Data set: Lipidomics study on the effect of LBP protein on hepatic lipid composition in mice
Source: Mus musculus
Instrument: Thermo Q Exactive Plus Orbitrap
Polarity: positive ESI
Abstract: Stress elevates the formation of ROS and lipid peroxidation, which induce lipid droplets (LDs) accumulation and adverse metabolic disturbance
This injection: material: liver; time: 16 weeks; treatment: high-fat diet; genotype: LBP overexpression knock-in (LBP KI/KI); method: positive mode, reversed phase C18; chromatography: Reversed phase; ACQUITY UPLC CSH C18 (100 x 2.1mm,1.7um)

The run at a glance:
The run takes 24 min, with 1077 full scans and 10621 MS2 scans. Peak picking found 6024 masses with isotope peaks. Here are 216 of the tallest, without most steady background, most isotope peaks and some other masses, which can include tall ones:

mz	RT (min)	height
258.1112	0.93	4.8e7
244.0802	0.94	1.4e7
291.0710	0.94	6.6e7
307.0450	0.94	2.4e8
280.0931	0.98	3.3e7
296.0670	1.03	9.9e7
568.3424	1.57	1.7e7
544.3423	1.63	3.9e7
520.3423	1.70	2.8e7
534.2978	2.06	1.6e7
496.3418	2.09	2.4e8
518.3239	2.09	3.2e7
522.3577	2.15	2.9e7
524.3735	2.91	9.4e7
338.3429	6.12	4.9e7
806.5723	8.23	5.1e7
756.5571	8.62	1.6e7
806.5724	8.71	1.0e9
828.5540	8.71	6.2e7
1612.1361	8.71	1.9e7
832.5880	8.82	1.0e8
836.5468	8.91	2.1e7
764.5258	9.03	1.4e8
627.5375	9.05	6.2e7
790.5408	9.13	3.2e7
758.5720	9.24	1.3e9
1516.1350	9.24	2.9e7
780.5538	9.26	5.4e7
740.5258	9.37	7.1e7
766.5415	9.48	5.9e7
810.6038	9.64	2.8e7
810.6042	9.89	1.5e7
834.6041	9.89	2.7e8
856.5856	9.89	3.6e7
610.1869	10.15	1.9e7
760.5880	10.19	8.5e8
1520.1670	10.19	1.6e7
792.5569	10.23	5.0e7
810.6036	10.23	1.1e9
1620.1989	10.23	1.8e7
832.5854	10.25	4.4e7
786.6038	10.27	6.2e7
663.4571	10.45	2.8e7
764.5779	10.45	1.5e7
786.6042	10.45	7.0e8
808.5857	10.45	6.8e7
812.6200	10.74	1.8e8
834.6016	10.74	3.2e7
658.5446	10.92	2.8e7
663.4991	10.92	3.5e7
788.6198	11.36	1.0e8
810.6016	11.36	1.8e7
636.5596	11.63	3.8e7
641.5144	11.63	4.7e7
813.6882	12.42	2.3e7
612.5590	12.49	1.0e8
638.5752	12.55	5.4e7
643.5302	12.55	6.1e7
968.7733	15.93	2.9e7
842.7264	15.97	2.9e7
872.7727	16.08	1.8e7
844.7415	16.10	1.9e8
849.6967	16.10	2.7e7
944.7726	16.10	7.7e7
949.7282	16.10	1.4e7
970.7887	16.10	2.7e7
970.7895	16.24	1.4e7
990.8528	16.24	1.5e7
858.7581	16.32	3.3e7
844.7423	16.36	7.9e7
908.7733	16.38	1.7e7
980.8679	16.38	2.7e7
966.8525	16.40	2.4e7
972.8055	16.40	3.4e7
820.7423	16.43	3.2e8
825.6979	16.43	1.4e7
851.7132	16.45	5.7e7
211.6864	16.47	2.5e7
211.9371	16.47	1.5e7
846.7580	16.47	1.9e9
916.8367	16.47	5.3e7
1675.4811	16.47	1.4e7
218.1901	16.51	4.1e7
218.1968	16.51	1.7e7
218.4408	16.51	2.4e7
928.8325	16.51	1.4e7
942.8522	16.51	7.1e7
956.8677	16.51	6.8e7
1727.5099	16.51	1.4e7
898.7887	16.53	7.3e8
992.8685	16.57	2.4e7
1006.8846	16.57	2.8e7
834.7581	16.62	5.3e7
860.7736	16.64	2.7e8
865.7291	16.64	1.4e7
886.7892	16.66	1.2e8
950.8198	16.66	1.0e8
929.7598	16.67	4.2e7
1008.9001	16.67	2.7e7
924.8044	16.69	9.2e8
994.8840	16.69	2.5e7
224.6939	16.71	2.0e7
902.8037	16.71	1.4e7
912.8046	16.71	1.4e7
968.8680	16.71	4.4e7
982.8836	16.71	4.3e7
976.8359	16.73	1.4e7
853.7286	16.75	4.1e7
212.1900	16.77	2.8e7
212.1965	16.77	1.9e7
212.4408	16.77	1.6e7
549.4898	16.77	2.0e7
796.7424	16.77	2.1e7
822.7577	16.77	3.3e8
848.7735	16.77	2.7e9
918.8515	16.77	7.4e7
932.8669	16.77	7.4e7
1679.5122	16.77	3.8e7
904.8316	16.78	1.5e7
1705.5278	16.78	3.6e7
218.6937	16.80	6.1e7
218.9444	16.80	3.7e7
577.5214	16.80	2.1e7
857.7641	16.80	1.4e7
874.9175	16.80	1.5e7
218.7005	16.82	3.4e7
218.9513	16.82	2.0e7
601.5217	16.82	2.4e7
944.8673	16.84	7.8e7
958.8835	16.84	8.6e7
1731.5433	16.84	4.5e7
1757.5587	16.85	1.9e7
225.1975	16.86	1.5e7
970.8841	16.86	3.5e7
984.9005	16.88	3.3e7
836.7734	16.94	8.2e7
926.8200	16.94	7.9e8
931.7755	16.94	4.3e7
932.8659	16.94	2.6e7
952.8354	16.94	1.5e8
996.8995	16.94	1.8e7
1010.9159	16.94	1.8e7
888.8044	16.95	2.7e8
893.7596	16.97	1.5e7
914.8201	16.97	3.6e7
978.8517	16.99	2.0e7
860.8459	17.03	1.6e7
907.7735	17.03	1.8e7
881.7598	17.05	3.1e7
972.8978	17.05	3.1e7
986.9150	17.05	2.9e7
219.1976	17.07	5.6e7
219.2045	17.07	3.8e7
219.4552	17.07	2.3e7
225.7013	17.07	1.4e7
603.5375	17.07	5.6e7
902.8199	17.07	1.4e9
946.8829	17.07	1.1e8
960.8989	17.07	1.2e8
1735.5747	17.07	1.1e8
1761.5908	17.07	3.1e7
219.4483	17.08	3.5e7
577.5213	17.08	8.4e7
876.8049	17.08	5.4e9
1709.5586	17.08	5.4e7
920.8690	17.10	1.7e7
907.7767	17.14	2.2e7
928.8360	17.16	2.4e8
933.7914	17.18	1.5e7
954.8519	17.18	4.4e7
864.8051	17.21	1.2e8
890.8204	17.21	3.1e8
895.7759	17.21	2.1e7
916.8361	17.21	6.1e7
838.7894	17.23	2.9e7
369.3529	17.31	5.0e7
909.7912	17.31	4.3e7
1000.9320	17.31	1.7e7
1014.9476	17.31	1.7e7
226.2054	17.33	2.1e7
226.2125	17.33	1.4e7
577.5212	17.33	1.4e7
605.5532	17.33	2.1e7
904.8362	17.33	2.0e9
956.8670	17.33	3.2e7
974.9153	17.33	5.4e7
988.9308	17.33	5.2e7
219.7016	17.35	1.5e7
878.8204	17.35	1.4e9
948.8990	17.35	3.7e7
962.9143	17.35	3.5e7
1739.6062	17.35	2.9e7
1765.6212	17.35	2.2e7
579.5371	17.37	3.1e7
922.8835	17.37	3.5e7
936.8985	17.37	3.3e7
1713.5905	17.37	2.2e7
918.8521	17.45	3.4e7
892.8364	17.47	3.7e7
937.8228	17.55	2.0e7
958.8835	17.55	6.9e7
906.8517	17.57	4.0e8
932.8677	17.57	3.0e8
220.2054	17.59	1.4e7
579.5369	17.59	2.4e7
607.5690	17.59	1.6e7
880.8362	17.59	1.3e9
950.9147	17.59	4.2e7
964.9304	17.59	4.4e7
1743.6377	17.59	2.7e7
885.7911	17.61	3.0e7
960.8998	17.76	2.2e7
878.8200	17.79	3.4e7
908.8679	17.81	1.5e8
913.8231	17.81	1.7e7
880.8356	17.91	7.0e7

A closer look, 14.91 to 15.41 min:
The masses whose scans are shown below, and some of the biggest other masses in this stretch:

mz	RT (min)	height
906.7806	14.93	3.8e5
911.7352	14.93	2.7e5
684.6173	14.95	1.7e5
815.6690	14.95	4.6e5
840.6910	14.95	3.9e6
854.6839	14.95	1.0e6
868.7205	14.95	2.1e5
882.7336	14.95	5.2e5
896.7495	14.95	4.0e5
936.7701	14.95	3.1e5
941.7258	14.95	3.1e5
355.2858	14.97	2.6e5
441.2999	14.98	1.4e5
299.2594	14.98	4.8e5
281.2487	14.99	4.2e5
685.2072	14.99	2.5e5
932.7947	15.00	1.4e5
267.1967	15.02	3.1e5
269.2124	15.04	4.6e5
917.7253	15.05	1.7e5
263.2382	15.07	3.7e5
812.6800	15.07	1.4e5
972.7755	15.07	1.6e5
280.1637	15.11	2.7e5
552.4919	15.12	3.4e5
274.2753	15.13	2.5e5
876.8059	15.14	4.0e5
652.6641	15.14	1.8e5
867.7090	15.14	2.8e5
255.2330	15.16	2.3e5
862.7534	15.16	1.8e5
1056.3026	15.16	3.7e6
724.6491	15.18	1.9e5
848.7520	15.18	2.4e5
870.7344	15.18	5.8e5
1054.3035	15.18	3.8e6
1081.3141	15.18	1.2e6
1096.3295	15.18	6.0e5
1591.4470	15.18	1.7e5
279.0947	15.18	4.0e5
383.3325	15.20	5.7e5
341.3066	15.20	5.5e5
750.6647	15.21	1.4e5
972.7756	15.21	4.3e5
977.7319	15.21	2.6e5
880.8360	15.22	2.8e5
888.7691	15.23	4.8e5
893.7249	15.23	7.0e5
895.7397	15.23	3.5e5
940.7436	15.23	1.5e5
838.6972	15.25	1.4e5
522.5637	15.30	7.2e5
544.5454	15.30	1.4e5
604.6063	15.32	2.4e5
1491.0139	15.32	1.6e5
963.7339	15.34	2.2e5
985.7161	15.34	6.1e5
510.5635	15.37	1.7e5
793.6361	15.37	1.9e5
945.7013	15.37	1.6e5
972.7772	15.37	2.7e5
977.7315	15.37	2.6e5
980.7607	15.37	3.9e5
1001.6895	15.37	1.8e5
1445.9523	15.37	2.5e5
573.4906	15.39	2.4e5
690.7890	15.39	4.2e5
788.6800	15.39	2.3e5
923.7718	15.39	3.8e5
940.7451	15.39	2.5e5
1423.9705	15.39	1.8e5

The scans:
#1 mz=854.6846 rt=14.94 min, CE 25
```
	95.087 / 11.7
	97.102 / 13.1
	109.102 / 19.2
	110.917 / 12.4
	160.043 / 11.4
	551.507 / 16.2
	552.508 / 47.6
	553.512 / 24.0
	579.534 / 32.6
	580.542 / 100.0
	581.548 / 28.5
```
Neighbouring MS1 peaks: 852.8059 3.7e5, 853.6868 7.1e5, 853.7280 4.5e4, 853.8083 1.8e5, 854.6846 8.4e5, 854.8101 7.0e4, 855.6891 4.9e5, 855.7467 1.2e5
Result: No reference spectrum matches. No confident formula. Low-mass fragments fit 109.102 C8H13+, 97.102 C7H13+, 95.087 C7H11+.

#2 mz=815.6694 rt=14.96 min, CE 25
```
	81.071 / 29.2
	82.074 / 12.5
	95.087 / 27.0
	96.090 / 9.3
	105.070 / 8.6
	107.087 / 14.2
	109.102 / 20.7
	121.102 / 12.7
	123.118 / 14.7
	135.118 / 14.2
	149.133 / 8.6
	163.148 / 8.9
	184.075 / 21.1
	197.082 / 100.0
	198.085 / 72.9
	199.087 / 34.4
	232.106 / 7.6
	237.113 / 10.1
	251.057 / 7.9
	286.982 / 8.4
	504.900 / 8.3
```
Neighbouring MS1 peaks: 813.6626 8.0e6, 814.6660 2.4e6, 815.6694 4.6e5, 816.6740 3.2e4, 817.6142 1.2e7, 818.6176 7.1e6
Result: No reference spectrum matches. No confident formula. Low-mass fragments fit 123.118 C9H15+, 109.102 C8H13+, 107.087 C8H11+, 95.087 C7H11+, 81.071 C6H9+.

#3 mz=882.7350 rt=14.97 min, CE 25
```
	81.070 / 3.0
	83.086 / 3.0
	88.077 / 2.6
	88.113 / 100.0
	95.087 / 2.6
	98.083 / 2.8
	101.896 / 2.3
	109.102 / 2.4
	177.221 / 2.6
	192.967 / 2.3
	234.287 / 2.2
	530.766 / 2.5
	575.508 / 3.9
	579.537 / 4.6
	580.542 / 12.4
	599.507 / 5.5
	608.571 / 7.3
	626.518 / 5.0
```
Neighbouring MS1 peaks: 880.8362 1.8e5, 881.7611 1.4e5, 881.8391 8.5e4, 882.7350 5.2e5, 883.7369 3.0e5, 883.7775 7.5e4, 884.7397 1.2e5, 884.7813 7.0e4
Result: Tentative composition C52H101NO7P+. Another ion of the same compound would help confirm this. Confidence 0.73.

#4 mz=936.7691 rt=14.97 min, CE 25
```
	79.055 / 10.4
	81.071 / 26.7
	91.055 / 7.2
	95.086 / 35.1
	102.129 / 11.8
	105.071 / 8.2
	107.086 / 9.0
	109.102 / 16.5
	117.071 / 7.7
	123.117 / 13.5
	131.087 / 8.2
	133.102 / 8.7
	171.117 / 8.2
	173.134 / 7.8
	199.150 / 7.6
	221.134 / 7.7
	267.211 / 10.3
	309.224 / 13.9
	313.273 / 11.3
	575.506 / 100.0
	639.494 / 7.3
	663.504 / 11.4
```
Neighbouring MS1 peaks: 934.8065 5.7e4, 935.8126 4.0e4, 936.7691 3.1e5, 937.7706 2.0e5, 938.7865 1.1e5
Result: Tentative composition C59H102NO7+. Confidence 0.69.

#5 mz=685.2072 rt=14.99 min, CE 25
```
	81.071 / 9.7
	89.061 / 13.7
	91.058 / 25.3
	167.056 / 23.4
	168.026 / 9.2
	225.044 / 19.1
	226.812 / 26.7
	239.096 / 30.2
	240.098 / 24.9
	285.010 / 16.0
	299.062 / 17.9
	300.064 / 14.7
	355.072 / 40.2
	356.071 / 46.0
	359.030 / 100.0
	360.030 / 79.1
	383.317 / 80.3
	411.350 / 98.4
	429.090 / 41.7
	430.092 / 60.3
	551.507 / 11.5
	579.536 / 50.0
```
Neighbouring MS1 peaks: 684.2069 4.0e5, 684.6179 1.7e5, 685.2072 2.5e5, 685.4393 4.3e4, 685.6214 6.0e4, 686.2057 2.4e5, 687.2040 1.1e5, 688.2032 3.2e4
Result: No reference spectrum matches. No confident formula. Low-mass fragments fit 89.061 C4H9O2+, 81.071 C6H9+.

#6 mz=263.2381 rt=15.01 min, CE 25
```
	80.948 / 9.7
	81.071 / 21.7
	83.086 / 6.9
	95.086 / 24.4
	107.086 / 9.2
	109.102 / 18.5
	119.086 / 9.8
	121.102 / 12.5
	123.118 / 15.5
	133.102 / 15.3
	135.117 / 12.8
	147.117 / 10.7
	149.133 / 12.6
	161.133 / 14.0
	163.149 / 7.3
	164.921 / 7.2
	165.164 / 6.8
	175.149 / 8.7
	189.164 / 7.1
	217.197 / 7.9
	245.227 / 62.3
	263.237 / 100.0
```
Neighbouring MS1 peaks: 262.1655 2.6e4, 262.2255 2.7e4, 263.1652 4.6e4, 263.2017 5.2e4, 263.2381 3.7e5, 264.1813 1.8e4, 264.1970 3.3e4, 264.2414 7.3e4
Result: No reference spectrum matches. Ranked ion formulas (unconfirmed): C18H31O+, score 0.95. Neutral losses: H2O to 245.227, C2H6O to 217.197. Low-mass fragments fit 133.102 C10H13+, 123.118 C9H15+, 109.102 C8H13+, 95.086 C7H11+, 81.071 C6H9+.

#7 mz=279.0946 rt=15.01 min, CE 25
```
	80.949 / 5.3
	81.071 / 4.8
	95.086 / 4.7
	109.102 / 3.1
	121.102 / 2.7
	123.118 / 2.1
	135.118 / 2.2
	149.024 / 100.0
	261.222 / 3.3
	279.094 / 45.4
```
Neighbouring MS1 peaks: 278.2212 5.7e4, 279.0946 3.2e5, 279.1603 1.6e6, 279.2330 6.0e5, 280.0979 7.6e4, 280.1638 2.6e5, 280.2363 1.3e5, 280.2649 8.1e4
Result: Tentative composition C18H16OP+. A better scan would help confirm this. Some main peaks are unassigned, so the spectrum may be mixed. The spectrum may be mixed.

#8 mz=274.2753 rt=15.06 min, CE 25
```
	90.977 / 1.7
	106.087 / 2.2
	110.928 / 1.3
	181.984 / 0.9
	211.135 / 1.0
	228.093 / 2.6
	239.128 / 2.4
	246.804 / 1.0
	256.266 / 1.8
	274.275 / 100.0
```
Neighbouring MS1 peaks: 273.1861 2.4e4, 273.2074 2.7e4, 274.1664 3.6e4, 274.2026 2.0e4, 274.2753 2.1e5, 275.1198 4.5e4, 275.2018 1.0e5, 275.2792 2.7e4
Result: Ion formula C16H36NO2+; adduct and structure open.

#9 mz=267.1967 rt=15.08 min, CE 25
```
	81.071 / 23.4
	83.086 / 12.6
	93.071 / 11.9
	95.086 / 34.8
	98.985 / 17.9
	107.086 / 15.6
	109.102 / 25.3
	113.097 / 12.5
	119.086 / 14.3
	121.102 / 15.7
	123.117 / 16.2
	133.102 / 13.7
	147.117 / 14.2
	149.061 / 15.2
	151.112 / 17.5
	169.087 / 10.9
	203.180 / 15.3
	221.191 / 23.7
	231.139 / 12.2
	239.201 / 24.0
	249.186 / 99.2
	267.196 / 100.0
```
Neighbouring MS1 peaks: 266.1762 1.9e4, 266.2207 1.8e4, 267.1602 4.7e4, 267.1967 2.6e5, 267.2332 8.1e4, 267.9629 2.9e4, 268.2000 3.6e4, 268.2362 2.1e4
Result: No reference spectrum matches. No confident formula. Neutral losses: CH2O2 to 221.191, CH2O2 + H2O to 203.180. Low-mass fragments fit 123.117 C9H15+, 109.102 C8H13+, 107.086 C8H11+, 95.086 C7H11+, 81.071 C6H9+.

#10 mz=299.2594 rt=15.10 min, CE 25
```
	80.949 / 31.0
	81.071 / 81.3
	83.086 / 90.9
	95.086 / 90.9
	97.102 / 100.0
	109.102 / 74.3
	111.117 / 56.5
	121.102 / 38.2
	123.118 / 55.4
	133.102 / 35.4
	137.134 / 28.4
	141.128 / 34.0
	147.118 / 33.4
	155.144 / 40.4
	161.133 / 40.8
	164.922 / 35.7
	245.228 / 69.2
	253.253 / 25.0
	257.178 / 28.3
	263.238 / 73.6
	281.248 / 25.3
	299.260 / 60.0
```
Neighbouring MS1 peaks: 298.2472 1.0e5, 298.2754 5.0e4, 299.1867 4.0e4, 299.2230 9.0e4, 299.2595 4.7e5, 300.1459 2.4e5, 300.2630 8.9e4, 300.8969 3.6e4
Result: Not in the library, but it fragments like FA 18:2 offset by +18.0106 = +H2O. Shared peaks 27, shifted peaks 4. Ion formula C18H35O3+. The formula is firmer than the structure.

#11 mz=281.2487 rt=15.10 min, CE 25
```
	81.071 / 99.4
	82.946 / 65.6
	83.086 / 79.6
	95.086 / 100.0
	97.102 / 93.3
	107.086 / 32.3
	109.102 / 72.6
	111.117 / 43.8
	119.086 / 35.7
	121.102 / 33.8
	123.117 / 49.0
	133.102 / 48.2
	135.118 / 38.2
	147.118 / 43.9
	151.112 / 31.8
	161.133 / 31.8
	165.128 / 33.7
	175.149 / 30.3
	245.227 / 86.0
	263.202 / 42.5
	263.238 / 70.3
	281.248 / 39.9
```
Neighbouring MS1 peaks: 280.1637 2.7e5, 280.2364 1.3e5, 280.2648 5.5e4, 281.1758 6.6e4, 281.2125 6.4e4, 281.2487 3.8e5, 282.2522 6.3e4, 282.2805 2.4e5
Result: Ion formula C18H33O2+; adduct and structure open. Confidence 1.00.

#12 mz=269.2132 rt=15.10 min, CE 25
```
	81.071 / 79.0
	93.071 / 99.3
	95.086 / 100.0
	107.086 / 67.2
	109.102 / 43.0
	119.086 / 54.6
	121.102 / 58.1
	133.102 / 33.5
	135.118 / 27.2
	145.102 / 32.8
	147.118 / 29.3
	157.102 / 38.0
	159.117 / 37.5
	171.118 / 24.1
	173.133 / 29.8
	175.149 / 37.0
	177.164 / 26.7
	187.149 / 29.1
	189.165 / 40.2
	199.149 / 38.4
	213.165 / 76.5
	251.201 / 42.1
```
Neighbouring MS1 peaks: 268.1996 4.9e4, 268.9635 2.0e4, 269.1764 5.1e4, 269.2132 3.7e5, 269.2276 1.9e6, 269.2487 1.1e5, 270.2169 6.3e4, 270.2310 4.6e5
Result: Tentative composition C16H29O3+. Confidence 0.79. The spectrum may be mixed.

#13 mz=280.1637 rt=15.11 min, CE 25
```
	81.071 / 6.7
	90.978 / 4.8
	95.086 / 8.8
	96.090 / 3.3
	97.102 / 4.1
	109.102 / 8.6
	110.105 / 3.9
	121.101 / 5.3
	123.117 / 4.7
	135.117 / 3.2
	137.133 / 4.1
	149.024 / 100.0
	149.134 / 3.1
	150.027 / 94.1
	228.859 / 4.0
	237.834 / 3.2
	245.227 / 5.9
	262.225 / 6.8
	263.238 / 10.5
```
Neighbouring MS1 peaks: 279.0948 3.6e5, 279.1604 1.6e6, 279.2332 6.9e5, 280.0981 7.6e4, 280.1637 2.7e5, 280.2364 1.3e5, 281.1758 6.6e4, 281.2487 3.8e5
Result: Ion formula C16H23O4+; adduct and structure open. What was isolated is the M+1 isotope of that ion. The spectrum may be mixed.

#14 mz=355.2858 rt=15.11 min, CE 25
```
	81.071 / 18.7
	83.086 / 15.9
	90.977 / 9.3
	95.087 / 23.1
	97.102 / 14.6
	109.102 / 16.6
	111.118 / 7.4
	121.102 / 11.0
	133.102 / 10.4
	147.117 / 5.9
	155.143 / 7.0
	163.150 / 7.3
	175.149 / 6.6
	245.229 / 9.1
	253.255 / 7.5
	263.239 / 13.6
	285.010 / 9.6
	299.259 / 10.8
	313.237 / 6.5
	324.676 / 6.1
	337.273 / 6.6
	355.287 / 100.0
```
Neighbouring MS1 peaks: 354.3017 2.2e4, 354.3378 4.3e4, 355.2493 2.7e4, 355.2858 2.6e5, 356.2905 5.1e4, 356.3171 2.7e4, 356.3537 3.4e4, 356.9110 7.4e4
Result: Ion formula C21H39O4+; adduct and structure open. Confidence 0.99.

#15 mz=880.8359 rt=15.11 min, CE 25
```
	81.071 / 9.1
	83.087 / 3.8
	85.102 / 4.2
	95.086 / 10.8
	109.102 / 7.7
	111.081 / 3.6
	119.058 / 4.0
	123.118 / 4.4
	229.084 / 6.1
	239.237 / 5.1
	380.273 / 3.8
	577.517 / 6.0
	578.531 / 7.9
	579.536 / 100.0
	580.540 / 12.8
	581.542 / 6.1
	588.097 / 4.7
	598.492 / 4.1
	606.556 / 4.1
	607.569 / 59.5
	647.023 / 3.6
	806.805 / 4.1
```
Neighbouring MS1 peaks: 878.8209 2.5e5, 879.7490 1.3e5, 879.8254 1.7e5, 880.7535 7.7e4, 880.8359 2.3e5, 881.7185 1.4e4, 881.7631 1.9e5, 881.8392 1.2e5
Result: triacylglycerol; TG 52:0; C55H106O6; [M+NH4]+.

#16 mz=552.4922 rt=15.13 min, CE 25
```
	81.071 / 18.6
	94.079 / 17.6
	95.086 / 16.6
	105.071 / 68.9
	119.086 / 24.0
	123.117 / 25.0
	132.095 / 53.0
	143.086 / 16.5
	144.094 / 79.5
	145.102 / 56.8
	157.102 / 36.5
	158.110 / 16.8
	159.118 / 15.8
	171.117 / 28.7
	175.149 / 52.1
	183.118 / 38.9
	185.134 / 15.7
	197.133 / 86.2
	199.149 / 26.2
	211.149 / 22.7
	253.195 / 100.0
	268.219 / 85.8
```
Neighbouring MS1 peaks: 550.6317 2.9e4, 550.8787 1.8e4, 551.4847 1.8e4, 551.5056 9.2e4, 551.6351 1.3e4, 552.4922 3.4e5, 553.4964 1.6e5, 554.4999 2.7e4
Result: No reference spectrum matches. No confident formula. Low-mass fragments fit 145.102 C11H13+, 123.117 C9H15+, 105.071 C8H9+, 95.086 C7H11+, 81.071 C6H9+.

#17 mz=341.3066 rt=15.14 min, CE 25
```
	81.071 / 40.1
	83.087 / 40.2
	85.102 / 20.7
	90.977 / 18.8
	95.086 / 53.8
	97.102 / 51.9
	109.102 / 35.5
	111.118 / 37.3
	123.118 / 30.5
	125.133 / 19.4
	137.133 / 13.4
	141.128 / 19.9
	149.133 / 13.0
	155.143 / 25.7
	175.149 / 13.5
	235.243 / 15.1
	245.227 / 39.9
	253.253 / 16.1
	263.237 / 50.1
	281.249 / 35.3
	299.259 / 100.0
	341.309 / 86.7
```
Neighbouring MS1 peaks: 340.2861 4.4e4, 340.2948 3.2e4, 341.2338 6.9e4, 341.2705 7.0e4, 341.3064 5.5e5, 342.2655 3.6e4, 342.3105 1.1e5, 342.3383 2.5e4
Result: C21H41O3+; most likely C21H40O3 as [M+H]+. No structure assigned. Confidence 0.83.

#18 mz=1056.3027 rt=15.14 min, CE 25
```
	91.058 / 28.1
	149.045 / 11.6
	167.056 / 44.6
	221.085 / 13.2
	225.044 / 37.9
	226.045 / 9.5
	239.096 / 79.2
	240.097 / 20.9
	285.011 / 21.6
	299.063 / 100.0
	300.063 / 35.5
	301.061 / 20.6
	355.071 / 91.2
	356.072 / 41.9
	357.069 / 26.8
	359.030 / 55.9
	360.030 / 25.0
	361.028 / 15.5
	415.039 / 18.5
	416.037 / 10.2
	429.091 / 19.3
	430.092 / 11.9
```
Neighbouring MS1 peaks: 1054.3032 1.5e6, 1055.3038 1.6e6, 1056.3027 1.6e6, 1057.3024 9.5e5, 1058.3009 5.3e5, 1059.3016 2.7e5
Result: Reads as siloxane background ion. Confidence 0.95.

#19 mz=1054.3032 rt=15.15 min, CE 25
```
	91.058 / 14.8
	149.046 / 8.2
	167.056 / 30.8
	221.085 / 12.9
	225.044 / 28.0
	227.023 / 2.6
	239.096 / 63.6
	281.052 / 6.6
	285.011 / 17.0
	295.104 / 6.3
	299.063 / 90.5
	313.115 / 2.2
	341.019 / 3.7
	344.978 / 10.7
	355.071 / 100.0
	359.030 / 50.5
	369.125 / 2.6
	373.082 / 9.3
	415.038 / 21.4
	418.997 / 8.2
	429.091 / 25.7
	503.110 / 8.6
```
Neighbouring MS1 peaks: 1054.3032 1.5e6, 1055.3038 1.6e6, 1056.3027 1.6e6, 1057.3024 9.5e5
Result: Reads as siloxane background ion. Confidence 0.95.

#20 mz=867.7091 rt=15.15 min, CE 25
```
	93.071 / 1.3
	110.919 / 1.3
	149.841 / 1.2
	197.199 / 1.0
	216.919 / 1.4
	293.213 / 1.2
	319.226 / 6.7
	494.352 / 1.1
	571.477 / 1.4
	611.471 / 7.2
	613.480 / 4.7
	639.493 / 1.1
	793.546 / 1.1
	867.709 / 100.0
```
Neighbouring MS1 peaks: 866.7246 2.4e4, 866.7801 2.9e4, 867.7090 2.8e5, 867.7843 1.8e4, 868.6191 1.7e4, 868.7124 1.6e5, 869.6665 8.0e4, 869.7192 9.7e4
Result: Ion formula C53H96NaO7+; adduct and structure open. Another ion of the same compound would help confirm this.

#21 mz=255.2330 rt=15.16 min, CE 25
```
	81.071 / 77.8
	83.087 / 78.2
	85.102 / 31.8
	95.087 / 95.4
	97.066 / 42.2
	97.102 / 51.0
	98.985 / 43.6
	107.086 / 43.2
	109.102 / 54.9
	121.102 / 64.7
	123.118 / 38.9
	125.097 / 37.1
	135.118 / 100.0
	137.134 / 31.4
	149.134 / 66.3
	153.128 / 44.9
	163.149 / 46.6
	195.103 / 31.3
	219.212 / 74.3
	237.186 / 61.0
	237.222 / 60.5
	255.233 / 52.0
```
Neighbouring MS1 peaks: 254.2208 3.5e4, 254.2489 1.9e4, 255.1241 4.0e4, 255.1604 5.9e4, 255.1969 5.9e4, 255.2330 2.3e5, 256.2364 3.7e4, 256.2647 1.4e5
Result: Ion formula C16H31O2+; adduct and structure open. Confidence 1.00. Class: Fatty Acyls.

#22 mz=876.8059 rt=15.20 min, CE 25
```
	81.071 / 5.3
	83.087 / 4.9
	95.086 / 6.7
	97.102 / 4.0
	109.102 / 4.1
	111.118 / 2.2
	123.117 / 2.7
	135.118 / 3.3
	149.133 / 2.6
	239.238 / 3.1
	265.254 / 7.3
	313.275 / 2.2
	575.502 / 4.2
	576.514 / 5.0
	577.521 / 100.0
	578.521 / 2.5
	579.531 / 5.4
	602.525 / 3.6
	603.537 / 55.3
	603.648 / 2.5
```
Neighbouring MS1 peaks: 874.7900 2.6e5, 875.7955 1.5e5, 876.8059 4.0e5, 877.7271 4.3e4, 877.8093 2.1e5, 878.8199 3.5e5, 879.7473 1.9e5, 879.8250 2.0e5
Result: Level 3: TG 52:2 | C55H102O6 | [M+NH4]+.

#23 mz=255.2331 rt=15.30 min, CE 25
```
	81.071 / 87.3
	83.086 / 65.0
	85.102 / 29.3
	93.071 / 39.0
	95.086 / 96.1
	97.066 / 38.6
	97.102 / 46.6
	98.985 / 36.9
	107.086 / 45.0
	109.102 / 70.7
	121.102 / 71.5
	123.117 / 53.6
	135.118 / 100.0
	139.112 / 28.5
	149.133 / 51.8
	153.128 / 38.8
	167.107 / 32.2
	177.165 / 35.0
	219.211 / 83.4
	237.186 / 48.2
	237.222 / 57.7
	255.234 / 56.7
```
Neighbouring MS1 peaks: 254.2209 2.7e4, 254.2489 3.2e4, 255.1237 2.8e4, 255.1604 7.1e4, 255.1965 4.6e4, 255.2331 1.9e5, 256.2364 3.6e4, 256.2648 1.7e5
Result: Ion formula C16H31O2+; adduct and structure open. Confidence 1.00.

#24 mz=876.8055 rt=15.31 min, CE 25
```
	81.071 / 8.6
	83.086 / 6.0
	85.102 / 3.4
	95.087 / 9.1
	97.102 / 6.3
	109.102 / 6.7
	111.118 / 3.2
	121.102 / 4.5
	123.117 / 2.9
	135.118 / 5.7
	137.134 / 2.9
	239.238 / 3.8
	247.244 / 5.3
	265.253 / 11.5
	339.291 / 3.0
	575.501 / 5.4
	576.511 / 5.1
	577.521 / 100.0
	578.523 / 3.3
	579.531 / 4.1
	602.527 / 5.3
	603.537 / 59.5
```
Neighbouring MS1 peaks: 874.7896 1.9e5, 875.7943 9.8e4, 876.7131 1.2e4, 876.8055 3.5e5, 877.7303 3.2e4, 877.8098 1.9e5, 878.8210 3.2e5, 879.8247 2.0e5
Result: [M+NH4]+ of TG 52:2, C55H102O6 (rule-based lipid annotation).

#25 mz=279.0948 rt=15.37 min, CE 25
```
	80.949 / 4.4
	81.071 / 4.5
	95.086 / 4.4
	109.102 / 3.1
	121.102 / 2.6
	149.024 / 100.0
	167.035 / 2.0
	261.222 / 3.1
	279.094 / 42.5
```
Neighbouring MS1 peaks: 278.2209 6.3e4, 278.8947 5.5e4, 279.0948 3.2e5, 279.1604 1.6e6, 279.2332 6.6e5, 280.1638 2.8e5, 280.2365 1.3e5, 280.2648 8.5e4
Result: Tentative composition C18H16OP+. A better scan would help confirm this. Some main peaks are unassigned, so the spectrum may be mixed. The spectrum may be mixed.

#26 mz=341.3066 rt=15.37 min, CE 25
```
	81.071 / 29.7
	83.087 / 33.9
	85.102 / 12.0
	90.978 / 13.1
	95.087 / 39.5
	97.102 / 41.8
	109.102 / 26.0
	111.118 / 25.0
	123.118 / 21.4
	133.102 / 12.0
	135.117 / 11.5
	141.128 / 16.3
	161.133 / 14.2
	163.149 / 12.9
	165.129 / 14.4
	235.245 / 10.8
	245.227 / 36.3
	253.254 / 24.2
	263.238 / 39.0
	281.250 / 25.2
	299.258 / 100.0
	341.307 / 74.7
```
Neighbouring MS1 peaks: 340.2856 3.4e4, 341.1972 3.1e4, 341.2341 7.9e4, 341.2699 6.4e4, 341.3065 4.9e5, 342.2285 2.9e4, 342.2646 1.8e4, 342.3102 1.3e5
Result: C21H41O3+; most likely C21H40O3 as [M+H]+. No structure assigned. Confidence 0.83.

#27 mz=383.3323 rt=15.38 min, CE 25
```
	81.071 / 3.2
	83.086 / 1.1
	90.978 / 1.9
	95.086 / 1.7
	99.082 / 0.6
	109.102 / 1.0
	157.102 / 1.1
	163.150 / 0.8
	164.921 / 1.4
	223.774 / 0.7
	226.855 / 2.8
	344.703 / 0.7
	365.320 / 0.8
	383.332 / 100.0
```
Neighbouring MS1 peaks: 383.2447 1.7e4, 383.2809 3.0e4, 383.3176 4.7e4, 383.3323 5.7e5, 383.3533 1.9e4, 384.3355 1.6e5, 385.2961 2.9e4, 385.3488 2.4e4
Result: Ion formula C27H43O+; adduct and structure open. Confidence 0.99. Class: Steroids and steroid derivatives.
Possible structures (probability): 3,5-cholestadien-7-one, CC(C)CCCC(C)C1CCC2C3C(=O)C=C4C=CCCC4(C)C3CCC12C as [M+H]+ 0.20; CC(C)CCCC(C)C1CCC2C3=CC=C4CC(=O)CCC4(C)C3CCC21C as [M+H]+ 0.12; 7-Oxocholesterol, CC(C)CCCC(C)C1CCC2C3C(=O)C=C4CC(O)CCC4(C)C3CCC12C as [M+H-H2O]+ 0.06; CC(C)CCCC(C)C1CCC2C3C(C=O)=C4C=CCCC4(C)C3CCC12C as [M+H]+ 0.05; CC(C)CCCC(C)C1CCC2C3CC(=O)C4=CC=CCC4(C)C3CCC12C as [M+H]+ 0.03; other 0.54

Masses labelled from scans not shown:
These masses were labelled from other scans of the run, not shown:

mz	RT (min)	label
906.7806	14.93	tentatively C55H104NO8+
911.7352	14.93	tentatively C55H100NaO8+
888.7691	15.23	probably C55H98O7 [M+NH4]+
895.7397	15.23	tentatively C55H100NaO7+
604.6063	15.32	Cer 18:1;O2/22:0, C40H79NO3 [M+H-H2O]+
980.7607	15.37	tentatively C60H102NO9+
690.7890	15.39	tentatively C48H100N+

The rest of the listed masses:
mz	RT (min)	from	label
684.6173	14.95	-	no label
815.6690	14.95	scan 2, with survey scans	probably an isotope peak of 812.6592
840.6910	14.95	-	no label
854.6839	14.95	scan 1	no label
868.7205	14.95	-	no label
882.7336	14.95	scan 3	tentatively C52H101NO7P+
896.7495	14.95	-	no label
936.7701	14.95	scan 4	tentatively C59H102NO7+
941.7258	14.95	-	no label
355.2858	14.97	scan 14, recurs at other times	C21H39O4+ (perhaps background, or a peak's tail)
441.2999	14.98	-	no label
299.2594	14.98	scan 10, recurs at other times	C18H35O3+ (perhaps background, or a peak's tail)
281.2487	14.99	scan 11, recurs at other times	C18H33O2+ (perhaps background, or a peak's tail)
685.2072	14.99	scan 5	no label
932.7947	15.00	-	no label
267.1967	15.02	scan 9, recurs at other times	no label (perhaps background, or a peak's tail)
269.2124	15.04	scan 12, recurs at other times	tentatively C16H29O3+ (the spectrum may be mixed) (perhaps background, or a peak's tail)
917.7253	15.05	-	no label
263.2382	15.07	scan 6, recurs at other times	no label (perhaps background, or a peak's tail)
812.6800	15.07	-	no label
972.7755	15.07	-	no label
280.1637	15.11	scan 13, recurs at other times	perhaps an isotope peak of C16H23O4+ (perhaps background, or a peak's tail)
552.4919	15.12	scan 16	no label
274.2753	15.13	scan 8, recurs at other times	probably C16H36NO2+ (perhaps background, or a peak's tail)
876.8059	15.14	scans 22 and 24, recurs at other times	TG 52:2, C55H102O6 [M+NH4]+ (perhaps background, or a peak's tail)
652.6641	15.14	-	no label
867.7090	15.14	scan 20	probably C53H96NaO7+
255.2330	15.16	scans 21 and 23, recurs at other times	C16H31O2+ (perhaps background, or a peak's tail)
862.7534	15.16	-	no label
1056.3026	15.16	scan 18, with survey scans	probably an isotope peak of 1054.3035
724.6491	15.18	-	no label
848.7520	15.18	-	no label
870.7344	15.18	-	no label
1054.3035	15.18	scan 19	probably a siloxane background ion
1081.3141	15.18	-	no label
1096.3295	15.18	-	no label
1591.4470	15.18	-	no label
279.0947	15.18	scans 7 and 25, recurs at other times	tentatively C18H16OP+ (the spectrum may be mixed) (perhaps background, or a peak's tail)
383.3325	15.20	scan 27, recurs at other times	C27H43O+ (perhaps background, or a peak's tail)
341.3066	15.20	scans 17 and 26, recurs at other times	probably C21H40O3 [M+H]+ (perhaps background, or a peak's tail)
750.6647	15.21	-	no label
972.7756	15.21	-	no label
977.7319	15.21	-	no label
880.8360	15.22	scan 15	TG 52:0, C55H106O6 [M+NH4]+
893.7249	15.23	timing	probably [M+Na]+ of the molecule that gives 888.7691 (C55H98O7)
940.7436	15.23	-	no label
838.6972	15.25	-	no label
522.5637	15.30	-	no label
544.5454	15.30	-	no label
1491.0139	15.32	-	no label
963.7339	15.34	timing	probably [M+H]+ of the molecule that gives 980.7607 (tentatively C60H98O9)
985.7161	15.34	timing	probably [M+Na]+ of the molecule that gives 980.7607 (tentatively C60H98O9)
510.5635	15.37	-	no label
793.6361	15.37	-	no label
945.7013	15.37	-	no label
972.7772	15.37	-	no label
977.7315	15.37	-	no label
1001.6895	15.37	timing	probably [M+K]+ of the molecule that gives 980.7607 (tentatively C60H98O9)
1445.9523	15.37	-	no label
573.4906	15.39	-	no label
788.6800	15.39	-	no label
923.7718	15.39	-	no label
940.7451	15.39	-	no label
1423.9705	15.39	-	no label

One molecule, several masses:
- At 15.23 min, 2 masses probably come from one molecule, C55H98O7: 888.7691 [M+NH4]+ and 893.7249 [M+Na]+.
- At 15.37 min, 4 masses probably come from one molecule, C60H98O9: 980.7607 [M+NH4]+, 963.7339 [M+H]+, 985.7161 [M+Na]+ and 1001.6895 [M+K]+.